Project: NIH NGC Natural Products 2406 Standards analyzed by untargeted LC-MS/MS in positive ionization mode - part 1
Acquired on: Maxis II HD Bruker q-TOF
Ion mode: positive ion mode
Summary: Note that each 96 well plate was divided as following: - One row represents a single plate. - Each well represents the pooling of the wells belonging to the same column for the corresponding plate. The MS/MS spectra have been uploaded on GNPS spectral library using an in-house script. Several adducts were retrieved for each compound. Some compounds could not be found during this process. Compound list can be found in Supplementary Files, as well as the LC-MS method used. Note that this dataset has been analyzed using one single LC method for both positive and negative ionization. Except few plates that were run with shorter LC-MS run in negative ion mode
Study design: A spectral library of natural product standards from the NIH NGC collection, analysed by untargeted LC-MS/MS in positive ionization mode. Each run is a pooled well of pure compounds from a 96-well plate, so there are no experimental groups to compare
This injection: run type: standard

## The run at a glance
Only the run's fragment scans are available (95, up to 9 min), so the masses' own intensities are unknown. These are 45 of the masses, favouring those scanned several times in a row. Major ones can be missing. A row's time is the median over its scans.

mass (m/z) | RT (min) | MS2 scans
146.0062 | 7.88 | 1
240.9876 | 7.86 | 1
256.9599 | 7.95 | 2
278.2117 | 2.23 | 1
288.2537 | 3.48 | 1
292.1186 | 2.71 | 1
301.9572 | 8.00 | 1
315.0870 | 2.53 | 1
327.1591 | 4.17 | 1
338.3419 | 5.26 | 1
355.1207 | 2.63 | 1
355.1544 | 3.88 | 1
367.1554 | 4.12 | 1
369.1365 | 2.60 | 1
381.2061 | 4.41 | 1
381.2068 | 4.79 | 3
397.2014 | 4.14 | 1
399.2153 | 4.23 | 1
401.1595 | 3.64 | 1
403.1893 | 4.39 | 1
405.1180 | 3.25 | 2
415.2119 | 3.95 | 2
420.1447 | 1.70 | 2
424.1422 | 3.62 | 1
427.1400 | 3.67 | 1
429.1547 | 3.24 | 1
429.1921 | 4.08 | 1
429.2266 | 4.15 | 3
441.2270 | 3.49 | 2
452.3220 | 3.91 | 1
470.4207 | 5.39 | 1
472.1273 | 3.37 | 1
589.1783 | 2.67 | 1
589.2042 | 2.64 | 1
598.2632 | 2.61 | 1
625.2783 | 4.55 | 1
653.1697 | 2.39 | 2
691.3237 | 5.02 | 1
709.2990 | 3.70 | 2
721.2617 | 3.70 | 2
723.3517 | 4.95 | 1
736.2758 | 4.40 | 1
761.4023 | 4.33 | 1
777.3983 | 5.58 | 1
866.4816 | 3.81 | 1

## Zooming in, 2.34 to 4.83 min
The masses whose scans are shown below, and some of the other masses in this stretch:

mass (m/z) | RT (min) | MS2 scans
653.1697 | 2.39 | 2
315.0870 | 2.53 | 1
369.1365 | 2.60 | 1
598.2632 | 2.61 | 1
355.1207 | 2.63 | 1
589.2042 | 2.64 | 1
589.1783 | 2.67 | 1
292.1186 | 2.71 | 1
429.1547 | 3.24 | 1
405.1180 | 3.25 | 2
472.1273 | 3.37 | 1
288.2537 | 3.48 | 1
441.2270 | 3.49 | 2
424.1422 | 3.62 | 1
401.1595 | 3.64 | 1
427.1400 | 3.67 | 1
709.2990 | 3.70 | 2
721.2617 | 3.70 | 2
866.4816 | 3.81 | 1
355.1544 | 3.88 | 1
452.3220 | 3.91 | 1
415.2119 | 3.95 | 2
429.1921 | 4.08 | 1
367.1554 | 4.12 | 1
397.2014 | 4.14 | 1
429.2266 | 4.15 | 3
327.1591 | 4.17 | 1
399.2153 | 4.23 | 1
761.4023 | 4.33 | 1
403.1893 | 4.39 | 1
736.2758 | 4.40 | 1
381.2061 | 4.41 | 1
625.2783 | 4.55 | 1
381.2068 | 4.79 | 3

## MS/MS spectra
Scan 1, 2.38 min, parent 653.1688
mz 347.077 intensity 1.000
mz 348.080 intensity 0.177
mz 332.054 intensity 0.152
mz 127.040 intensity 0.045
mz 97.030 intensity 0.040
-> Ion formula C29H33O17+; adduct and structure open. Estimated probability 1.00.
Peak formulas, by exact mass: 347.077 C17H15O8+; 127.040 C6H7O3+; 97.030 C5H5O2+

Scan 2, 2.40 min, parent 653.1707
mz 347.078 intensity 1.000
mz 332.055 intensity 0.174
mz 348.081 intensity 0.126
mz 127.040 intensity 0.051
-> Ion formula C29H33O17+; adduct and structure open. Estimated probability 1.00.
Peak formulas, by exact mass: 347.078 C17H15O8+; 127.040 C6H7O3+

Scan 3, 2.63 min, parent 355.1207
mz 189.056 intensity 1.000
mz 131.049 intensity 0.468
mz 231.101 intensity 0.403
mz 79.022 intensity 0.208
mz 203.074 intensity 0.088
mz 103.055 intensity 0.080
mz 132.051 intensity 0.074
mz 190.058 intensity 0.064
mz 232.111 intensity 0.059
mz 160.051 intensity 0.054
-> Ion formula probably C20H19O6+. This scan alone may not settle the call. Estimated probability 0.84.
Peak formulas, by exact mass: 231.101 C14H15O3+; 189.056 C11H9O3+; 131.049 C9H7O+; 103.055 C8H7+

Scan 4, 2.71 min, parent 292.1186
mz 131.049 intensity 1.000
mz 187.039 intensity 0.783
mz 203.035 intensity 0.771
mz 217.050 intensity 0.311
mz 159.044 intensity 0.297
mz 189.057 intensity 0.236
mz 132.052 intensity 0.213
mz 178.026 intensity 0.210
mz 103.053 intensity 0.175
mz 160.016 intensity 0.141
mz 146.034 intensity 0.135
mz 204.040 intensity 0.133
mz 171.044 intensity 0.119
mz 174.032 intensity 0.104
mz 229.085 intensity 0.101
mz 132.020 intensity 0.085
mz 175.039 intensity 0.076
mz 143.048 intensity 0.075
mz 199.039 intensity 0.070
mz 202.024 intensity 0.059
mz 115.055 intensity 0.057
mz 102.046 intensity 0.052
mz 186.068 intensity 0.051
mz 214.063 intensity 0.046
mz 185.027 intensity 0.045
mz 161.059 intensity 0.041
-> Ion formula C15H18NO5+; adduct and structure open. Estimated probability 1.00.
Peak formulas, by exact mass: 229.085 C14H13O3+; 217.050 C12H9O4+; 203.035 C11H7O4+; 199.039 C12H7O3+; 187.039 C11H7O3+; 175.039 C10H7O3+; 171.044 C11H7O2+; 161.059 C10H9O2+; 159.044 C10H7O2+; 143.048 C10H7O+; 131.049 C9H7O+; 115.055 C9H7+; 103.053 C8H7+

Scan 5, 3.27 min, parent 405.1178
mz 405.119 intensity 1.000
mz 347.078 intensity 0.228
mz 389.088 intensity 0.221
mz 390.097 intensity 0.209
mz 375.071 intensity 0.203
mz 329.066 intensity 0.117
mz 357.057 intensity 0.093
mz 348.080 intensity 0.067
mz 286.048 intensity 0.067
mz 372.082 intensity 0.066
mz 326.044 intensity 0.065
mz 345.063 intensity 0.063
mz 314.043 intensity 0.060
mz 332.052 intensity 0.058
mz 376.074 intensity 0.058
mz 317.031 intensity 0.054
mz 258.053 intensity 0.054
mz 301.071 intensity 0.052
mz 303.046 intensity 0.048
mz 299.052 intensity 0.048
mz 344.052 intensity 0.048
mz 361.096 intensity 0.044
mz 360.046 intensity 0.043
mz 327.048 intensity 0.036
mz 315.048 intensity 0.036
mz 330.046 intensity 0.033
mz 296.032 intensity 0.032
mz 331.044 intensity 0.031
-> [M+H]+ of C20H20O9; probably COc1cc(-c2oc3cc(O)c(OC)c(O)c3c(=O)c2OC)cc(OC)c1OC or a near isomer. Estimated probability 0.82. Likely class: Flavonoids.
Peak formulas, by exact mass: 405.119 C20H21O9+ (precursor); 389.088 C19H17O9+; 375.071 C18H15O9+; 361.096 C18H17O8+; 357.057 C18H13O8+; 347.078 C17H15O8+; 345.063 C17H13O8+; 331.044 C16H11O8+; 329.066 C17H13O7+; 327.048 C17H11O7+; 317.031 C15H9O8+; 315.048 C16H11O7+; 301.071 C16H13O6+; 299.052 C16H11O6+

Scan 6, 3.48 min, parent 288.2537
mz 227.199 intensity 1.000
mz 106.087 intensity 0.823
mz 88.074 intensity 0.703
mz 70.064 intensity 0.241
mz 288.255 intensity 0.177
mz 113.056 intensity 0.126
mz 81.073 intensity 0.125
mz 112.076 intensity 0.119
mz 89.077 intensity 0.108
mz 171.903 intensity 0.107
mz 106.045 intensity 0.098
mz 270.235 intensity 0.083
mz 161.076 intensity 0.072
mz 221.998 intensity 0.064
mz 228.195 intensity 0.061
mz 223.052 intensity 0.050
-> [M+H]+ of C16H33NO3: Lauryl diethanolamide, CCCCCCCCCCCC(=O)N(CCO)CCO, or an isomer much like it. Estimated probability 0.94. Likely class: Fatty Acyls.
Chance of each structure for C16H33NO3 [M+H]+: 0.15 Lauryl diethanolamide, CCCCCCCCCCCC(=O)N(CCO)CCO; 0.85 something else
Peak formulas, by exact mass: 288.255 C16H34NO3+ (precursor); 228.195 C13H26NO2+; 227.199 C14H27O2+; 112.076 C6H10NO+; 106.087 C4H12NO2+; 88.074 C4H10NO+; 70.064 C4H8N+

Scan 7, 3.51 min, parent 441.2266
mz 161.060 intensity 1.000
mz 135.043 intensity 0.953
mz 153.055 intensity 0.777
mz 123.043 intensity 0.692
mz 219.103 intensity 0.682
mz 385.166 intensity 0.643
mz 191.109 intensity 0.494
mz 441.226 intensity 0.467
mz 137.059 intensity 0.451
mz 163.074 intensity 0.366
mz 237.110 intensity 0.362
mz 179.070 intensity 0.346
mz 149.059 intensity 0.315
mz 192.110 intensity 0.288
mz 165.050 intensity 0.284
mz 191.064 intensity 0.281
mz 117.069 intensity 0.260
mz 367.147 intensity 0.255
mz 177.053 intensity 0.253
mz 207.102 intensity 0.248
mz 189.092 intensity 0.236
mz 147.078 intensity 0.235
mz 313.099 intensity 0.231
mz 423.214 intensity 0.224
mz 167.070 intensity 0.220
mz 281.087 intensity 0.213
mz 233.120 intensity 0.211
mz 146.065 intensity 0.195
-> Likely formula C26H32O6 ([M+H]+, ion C26H33O6+). Estimated probability 0.74.
Peak formulas, by exact mass: 441.226 C26H33O6+ (precursor); 423.214 C26H31O5+; 385.166 C22H25O6+; 237.110 C13H17O4+; 233.120 C14H17O3+; 219.103 C13H15O3+; 207.102 C12H15O3+; 191.109 C12H15O2+; 189.092 C12H13O2+; 179.070 C10H11O3+; 177.053 C10H9O3+; 167.070 C9H11O3+; 163.074 C10H11O2+; 161.060 C10H9O2+; 153.055 C8H9O3+; 149.059 C9H9O2+; 137.059 C8H9O2+; 135.043 C8H7O2+; 123.043 C7H7O2+; 117.069 C9H9+

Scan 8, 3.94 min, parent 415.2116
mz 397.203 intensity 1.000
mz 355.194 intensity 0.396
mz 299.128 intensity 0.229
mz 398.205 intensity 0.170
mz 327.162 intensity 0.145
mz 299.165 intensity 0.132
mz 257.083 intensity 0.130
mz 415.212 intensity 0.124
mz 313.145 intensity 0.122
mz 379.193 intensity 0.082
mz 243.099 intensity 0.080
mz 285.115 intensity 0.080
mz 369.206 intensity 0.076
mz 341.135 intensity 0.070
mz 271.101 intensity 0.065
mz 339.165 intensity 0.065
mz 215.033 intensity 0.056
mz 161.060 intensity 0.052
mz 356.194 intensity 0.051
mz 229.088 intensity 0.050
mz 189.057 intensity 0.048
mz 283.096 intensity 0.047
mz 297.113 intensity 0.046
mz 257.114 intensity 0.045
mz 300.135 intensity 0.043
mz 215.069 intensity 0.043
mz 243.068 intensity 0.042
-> Likely formula C24H30O6 ([M+H]+, ion C24H31O6+). Estimated probability 0.97.
Peak formulas, by exact mass: 415.212 C24H31O6+ (precursor); 397.203 C24H29O5+; 379.193 C24H27O4+; 369.206 C23H29O4+; 355.194 C22H27O4+; 341.135 C20H21O5+; 327.162 C20H23O4+; 313.145 C19H21O4+; 299.165 C19H23O3+; 299.128 C18H19O4+; 297.113 C18H17O4+; 285.115 C17H17O4+; 283.096 C17H15O4+; 257.114 C16H17O3+; 257.083 C15H13O4+; 243.068 C14H11O4+; 229.088 C14H13O3+; 215.069 C13H11O3+; 215.033 C12H7O4+; 161.060 C10H9O2+

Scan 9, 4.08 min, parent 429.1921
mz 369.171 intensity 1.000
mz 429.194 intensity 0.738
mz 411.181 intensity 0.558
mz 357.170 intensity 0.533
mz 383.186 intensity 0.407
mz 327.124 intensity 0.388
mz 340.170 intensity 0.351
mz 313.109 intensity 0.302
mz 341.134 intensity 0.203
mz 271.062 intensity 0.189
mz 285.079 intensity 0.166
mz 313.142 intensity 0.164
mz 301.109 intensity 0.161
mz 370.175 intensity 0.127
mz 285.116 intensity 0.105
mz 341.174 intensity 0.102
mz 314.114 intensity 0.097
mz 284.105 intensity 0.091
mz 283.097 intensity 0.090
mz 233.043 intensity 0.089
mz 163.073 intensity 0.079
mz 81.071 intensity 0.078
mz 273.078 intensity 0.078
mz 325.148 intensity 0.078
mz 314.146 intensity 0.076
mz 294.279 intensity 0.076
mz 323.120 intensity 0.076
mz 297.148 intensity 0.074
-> Ion formula probably C24H29O7+. Estimated probability 0.61.
Peak formulas, by exact mass: 429.194 C24H29O7+ (precursor); 411.181 C24H27O6+; 383.186 C23H27O5+; 369.171 C22H25O5+; 357.170 C21H25O5+; 327.124 C19H19O5+; 313.142 C19H21O4+; 313.109 C18H17O5+; 301.109 C17H17O5+; 297.148 C19H21O3+; 285.079 C16H13O5+; 283.097 C17H15O4+; 273.078 C15H13O5+; 271.062 C15H11O5+; 233.043 C12H9O5+; 81.071 C6H9+

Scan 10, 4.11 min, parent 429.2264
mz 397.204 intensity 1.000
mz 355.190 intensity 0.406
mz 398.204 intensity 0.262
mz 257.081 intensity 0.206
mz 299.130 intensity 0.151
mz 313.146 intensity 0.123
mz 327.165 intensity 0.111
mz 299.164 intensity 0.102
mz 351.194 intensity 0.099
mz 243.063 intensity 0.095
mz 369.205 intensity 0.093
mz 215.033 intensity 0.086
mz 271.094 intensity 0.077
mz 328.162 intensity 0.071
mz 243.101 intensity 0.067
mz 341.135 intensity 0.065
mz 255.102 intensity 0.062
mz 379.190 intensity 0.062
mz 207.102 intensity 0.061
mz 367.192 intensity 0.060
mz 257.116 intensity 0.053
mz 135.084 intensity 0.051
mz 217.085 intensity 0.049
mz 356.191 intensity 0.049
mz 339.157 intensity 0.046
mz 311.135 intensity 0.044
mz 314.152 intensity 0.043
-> Likely formula C25H32O6 ([M+H]+, ion C25H33O6+). Estimated probability 0.93. Likely class: Coumarins and derivatives.
Peak formulas, by exact mass: 397.204 C24H29O5+; 379.190 C24H27O4+; 369.205 C23H29O4+; 367.192 C23H27O4+; 355.190 C22H27O4+; 351.194 C23H27O3+; 341.135 C20H21O5+; 339.157 C21H23O4+; 313.146 C19H21O4+; 299.164 C19H23O3+; 299.130 C18H19O4+; 271.094 C16H15O4+; 257.116 C16H17O3+; 257.081 C15H13O4+; 255.102 C16H15O3+; 243.101 C15H15O3+; 243.063 C14H11O4+; 217.085 C13H13O3+; 215.033 C12H7O4+; 207.102 C12H15O3+

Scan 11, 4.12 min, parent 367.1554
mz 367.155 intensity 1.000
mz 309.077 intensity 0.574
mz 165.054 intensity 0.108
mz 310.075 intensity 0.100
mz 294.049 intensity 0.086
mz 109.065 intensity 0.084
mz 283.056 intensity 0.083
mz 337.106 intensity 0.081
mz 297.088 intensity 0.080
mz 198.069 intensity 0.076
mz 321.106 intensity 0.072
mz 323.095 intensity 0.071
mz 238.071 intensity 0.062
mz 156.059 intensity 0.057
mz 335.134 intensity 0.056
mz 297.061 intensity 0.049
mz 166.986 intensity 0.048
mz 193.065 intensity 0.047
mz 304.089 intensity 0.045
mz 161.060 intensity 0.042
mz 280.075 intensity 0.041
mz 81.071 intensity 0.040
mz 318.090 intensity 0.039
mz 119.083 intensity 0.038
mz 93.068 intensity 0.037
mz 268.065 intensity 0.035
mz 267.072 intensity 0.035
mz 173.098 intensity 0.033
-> Likely formula C22H22O5 ([M+H]+, ion C22H23O5+). This scan alone may not settle the call. Estimated probability 0.83.
Chance of each structure for C22H22O5 [M+H]+: 0.06 COc1cc2c(c(OC)c1C(=O)CC(=O)c1ccccc1)C=CC(C)(C)O2; 0.05 COc1cc(C(=O)CC(=O)c2ccccc2)c(OC)c2c1OC(C)(C)C=C2; 0.89 something else
Peak formulas, by exact mass: 367.155 C22H23O5+ (precursor); 337.106 C20H17O5+; 323.095 C19H15O5+; 309.077 C18H13O5+; 297.088 C21H13O2+; 193.065 C14H9O+; 173.098 C12H13O+; 165.054 C9H9O3+; 161.060 C10H9O2+; 109.065 C7H9O+; 93.068 C7H9+; 81.071 C6H9+

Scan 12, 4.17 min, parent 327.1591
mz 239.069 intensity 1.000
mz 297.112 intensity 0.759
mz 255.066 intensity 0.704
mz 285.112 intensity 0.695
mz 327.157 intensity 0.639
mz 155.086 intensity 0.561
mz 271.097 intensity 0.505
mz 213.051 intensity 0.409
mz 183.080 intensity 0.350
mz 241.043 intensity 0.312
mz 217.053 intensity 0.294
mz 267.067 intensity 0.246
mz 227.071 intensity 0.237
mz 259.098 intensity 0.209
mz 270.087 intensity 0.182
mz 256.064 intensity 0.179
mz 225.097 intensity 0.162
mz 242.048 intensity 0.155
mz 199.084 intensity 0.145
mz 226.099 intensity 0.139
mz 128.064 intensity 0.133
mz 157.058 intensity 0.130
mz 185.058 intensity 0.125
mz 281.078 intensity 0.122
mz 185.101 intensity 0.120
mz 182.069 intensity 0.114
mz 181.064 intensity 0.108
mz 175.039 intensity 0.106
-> Ion formula probably C20H23O4+. Estimated probability 0.87.
Chance of each structure for C20H22O4 [M+H]+: 0.33 Dentatin, C=CC(C)(C)c1c2c(c(OC)c3ccc(=O)oc13)C=CC(C)(C)O2; 0.04 C=CCc1cc(O)c(-c2c(O)cc(CC=C)cc2OC)c(OC)c1; 0.63 something else
Peak formulas, by exact mass: 327.157 C20H23O4+ (precursor); 297.112 C18H17O4+; 285.112 C17H17O4+; 271.097 C16H15O4+; 259.098 C15H15O4+; 255.066 C15H11O4+; 239.069 C15H11O3+; 227.071 C14H11O3+; 185.058 C12H9O2+; 183.080 C13H11O+; 181.064 C13H9O+; 175.039 C10H7O3+; 155.086 C12H11+

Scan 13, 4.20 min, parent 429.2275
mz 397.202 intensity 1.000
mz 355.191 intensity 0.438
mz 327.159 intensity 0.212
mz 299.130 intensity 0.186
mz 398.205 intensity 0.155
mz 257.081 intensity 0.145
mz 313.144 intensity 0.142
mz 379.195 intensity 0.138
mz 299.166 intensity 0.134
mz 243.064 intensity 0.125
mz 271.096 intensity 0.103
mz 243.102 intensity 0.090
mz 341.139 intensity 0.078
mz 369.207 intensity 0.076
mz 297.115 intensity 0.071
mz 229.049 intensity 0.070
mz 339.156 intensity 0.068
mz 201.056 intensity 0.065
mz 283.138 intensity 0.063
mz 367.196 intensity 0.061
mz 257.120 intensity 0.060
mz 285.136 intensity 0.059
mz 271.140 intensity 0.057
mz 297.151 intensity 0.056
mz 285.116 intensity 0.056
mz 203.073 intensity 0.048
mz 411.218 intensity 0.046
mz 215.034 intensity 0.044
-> Likely formula C25H32O6 ([M+H]+, ion C25H33O6+). Estimated probability 0.94. Likely class: Coumarins and derivatives.
Peak formulas, by exact mass: 411.218 C25H31O5+; 397.202 C24H29O5+; 379.195 C24H27O4+; 369.207 C23H29O4+; 355.191 C22H27O4+; 341.139 C20H21O5+; 339.156 C21H23O4+; 327.159 C20H23O4+; 313.144 C19H21O4+; 299.166 C19H23O3+; 299.130 C18H19O4+; 297.151 C19H21O3+; 297.115 C18H17O4+; 285.136 C14H21O6+; 271.096 C16H15O4+; 257.120 C16H17O3+; 257.081 C15H13O4+; 243.102 C15H15O3+; 243.064 C14H11O4+; 229.049 C13H9O4+; 215.034 C12H7O4+; 201.056 C12H9O3+

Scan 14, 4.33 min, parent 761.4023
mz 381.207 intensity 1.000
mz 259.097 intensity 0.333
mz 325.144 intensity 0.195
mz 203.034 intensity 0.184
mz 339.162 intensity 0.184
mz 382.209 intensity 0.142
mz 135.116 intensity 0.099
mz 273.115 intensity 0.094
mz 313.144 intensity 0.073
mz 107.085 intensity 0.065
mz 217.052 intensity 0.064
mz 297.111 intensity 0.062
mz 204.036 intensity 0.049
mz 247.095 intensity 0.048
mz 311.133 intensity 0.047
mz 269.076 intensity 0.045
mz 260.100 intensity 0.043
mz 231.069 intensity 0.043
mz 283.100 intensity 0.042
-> Ion formula C48H57O8+; adduct and structure open. Estimated probability 0.97.
Peak formulas, by exact mass: 381.207 C24H29O4+; 339.162 C21H23O4+; 325.144 C20H21O4+; 313.144 C19H21O4+; 297.111 C18H17O4+; 283.100 C17H15O4+; 273.115 C16H17O4+; 259.097 C15H15O4+; 247.095 C14H15O4+; 203.034 C11H7O4+; 135.116 C10H15+; 107.085 C8H11+

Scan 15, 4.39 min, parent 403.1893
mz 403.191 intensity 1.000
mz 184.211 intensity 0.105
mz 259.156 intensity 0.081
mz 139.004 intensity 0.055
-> Ion formula C24H28NaO4+; adduct and structure open. Another ion of the same compound would help confirm this.

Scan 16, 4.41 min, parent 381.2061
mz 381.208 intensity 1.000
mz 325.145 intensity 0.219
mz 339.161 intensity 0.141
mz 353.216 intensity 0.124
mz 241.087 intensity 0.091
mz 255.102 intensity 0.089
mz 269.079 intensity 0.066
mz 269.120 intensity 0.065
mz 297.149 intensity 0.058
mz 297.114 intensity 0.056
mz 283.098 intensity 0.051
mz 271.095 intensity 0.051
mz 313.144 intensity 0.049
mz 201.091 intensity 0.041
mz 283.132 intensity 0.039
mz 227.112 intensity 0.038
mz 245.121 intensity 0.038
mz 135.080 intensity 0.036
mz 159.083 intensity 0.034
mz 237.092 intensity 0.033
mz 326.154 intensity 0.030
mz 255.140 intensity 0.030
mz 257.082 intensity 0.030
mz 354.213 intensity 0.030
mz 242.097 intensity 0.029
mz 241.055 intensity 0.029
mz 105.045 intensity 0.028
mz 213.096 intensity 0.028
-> [M+H]+ of C24H28O4; a weak lead is Clausarin, C=CC(C)(C)c1cc2c(O)c3c(c(C(C)(C)C=C)c2oc1=O)OC(C)(C)C=C3 or something close to it. Estimated probability 0.56. Likely class: Coumarins and derivatives.
Chance of each structure for C24H28O4 [M+H]+: 0.23 Clausarin, C=CC(C)(C)c1cc2c(O)c3c(c(C(C)(C)C=C)c2oc1=O)OC(C)(C)C=C3; 0.77 something else
Peak formulas, by exact mass: 381.208 C24H29O4+ (precursor); 339.161 C21H23O4+; 325.145 C20H21O4+; 313.144 C19H21O4+; 297.149 C19H21O3+; 297.114 C18H17O4+; 283.132 C18H19O3+; 283.098 C17H15O4+; 271.095 C16H15O4+; 269.120 C17H17O3+; 269.079 C16H13O4+; 257.082 C15H13O4+; 255.140 C17H19O2+; 255.102 C16H15O3+; 241.087 C15H13O3+; 237.092 C16H13O2+; 201.091 C13H13O2+; 135.080 C9H11O+

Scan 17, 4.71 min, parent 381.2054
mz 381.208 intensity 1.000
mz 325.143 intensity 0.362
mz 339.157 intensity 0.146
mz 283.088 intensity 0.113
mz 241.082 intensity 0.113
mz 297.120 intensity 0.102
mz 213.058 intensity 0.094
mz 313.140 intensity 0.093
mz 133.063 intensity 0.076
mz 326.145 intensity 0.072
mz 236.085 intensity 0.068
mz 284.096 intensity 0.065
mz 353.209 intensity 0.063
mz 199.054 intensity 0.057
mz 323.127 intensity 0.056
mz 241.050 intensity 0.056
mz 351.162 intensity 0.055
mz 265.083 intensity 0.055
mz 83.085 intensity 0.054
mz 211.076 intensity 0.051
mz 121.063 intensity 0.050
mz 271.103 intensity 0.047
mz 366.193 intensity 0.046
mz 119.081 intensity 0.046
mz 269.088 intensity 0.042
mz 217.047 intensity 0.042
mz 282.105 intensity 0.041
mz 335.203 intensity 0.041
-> [M+H]+ of C24H28O4; a weak lead is Clausarin, C=CC(C)(C)c1cc2c(O)c3c(c(C(C)(C)C=C)c2oc1=O)OC(C)(C)C=C3 or something close to it. Estimated probability 0.58.
Chance of each structure for C24H28O4 [M+H]+: 0.43 Clausarin, C=CC(C)(C)c1cc2c(O)c3c(c(C(C)(C)C=C)c2oc1=O)OC(C)(C)C=C3; 0.57 something else
Peak formulas, by exact mass: 381.208 C24H29O4+ (precursor); 353.209 C23H29O3+; 351.162 C22H23O4+; 339.157 C21H23O4+; 335.203 C23H27O2+; 325.143 C20H21O4+; 323.127 C20H19O4+; 313.140 C19H21O4+; 265.083 C17H13O3+; 241.050 C14H9O4+; 217.047 C12H9O4+; 211.076 C14H11O2+; 133.063 C9H9O+; 121.063 C8H9O+; 83.085 C6H11+

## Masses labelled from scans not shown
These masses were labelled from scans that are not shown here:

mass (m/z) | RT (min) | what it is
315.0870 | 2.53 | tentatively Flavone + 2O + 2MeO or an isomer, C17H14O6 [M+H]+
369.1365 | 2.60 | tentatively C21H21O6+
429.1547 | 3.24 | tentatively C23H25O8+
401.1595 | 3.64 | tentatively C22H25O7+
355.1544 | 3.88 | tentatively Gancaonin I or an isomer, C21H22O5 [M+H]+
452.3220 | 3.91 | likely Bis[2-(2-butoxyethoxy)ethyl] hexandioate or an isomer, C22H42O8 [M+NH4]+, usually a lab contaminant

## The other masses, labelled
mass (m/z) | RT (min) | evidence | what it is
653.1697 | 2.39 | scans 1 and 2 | C29H33O17+
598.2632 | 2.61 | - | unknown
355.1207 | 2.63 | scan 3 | tentatively C20H19O6+
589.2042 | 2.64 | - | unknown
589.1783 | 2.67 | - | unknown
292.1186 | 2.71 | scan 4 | C15H18NO5+
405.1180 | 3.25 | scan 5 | likely COc1cc(-c2oc3cc(O)c(OC)c(O)c3c(=O)c2OC)cc(OC)c1OC or an isomer, C20H20O9 [M+H]+
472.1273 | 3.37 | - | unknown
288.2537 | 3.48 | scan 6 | Lauryl diethanolamide or an isomer, C16H33NO3 [M+H]+, usually a lab contaminant
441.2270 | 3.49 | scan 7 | probably C26H32O6 [M+H]+
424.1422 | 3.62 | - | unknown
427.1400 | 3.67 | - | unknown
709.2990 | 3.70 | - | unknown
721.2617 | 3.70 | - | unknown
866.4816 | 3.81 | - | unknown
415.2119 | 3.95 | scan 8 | probably C24H30O6 [M+H]+
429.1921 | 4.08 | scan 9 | tentatively C24H29O7+
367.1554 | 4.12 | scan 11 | probably C22H22O5 [M+H]+
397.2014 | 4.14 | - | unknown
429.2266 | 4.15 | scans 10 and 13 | probably C25H32O6 [M+H]+
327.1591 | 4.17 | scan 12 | tentatively C20H23O4+
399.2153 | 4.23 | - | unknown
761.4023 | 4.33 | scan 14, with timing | probably [2M+H]+ of the molecule that gives 381.2061 (tentatively Clausarin or an isomer)
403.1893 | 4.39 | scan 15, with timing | probably [M+Na]+ of the molecule that gives 381.2061 (tentatively Clausarin or an isomer)
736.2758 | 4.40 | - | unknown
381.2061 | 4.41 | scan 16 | tentatively Clausarin or an isomer, C24H28O4 [M+H]+
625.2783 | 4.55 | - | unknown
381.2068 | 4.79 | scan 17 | tentatively Clausarin or an isomer, C24H28O4 [M+H]+

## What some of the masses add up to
- At 4.41 min, 3 masses probably come from one molecule, tentatively Clausarin or an isomer (C24H28O4): 381.2061 [M+H]+, 403.1893 [M+Na]+ and 761.4023 [2M+H]+.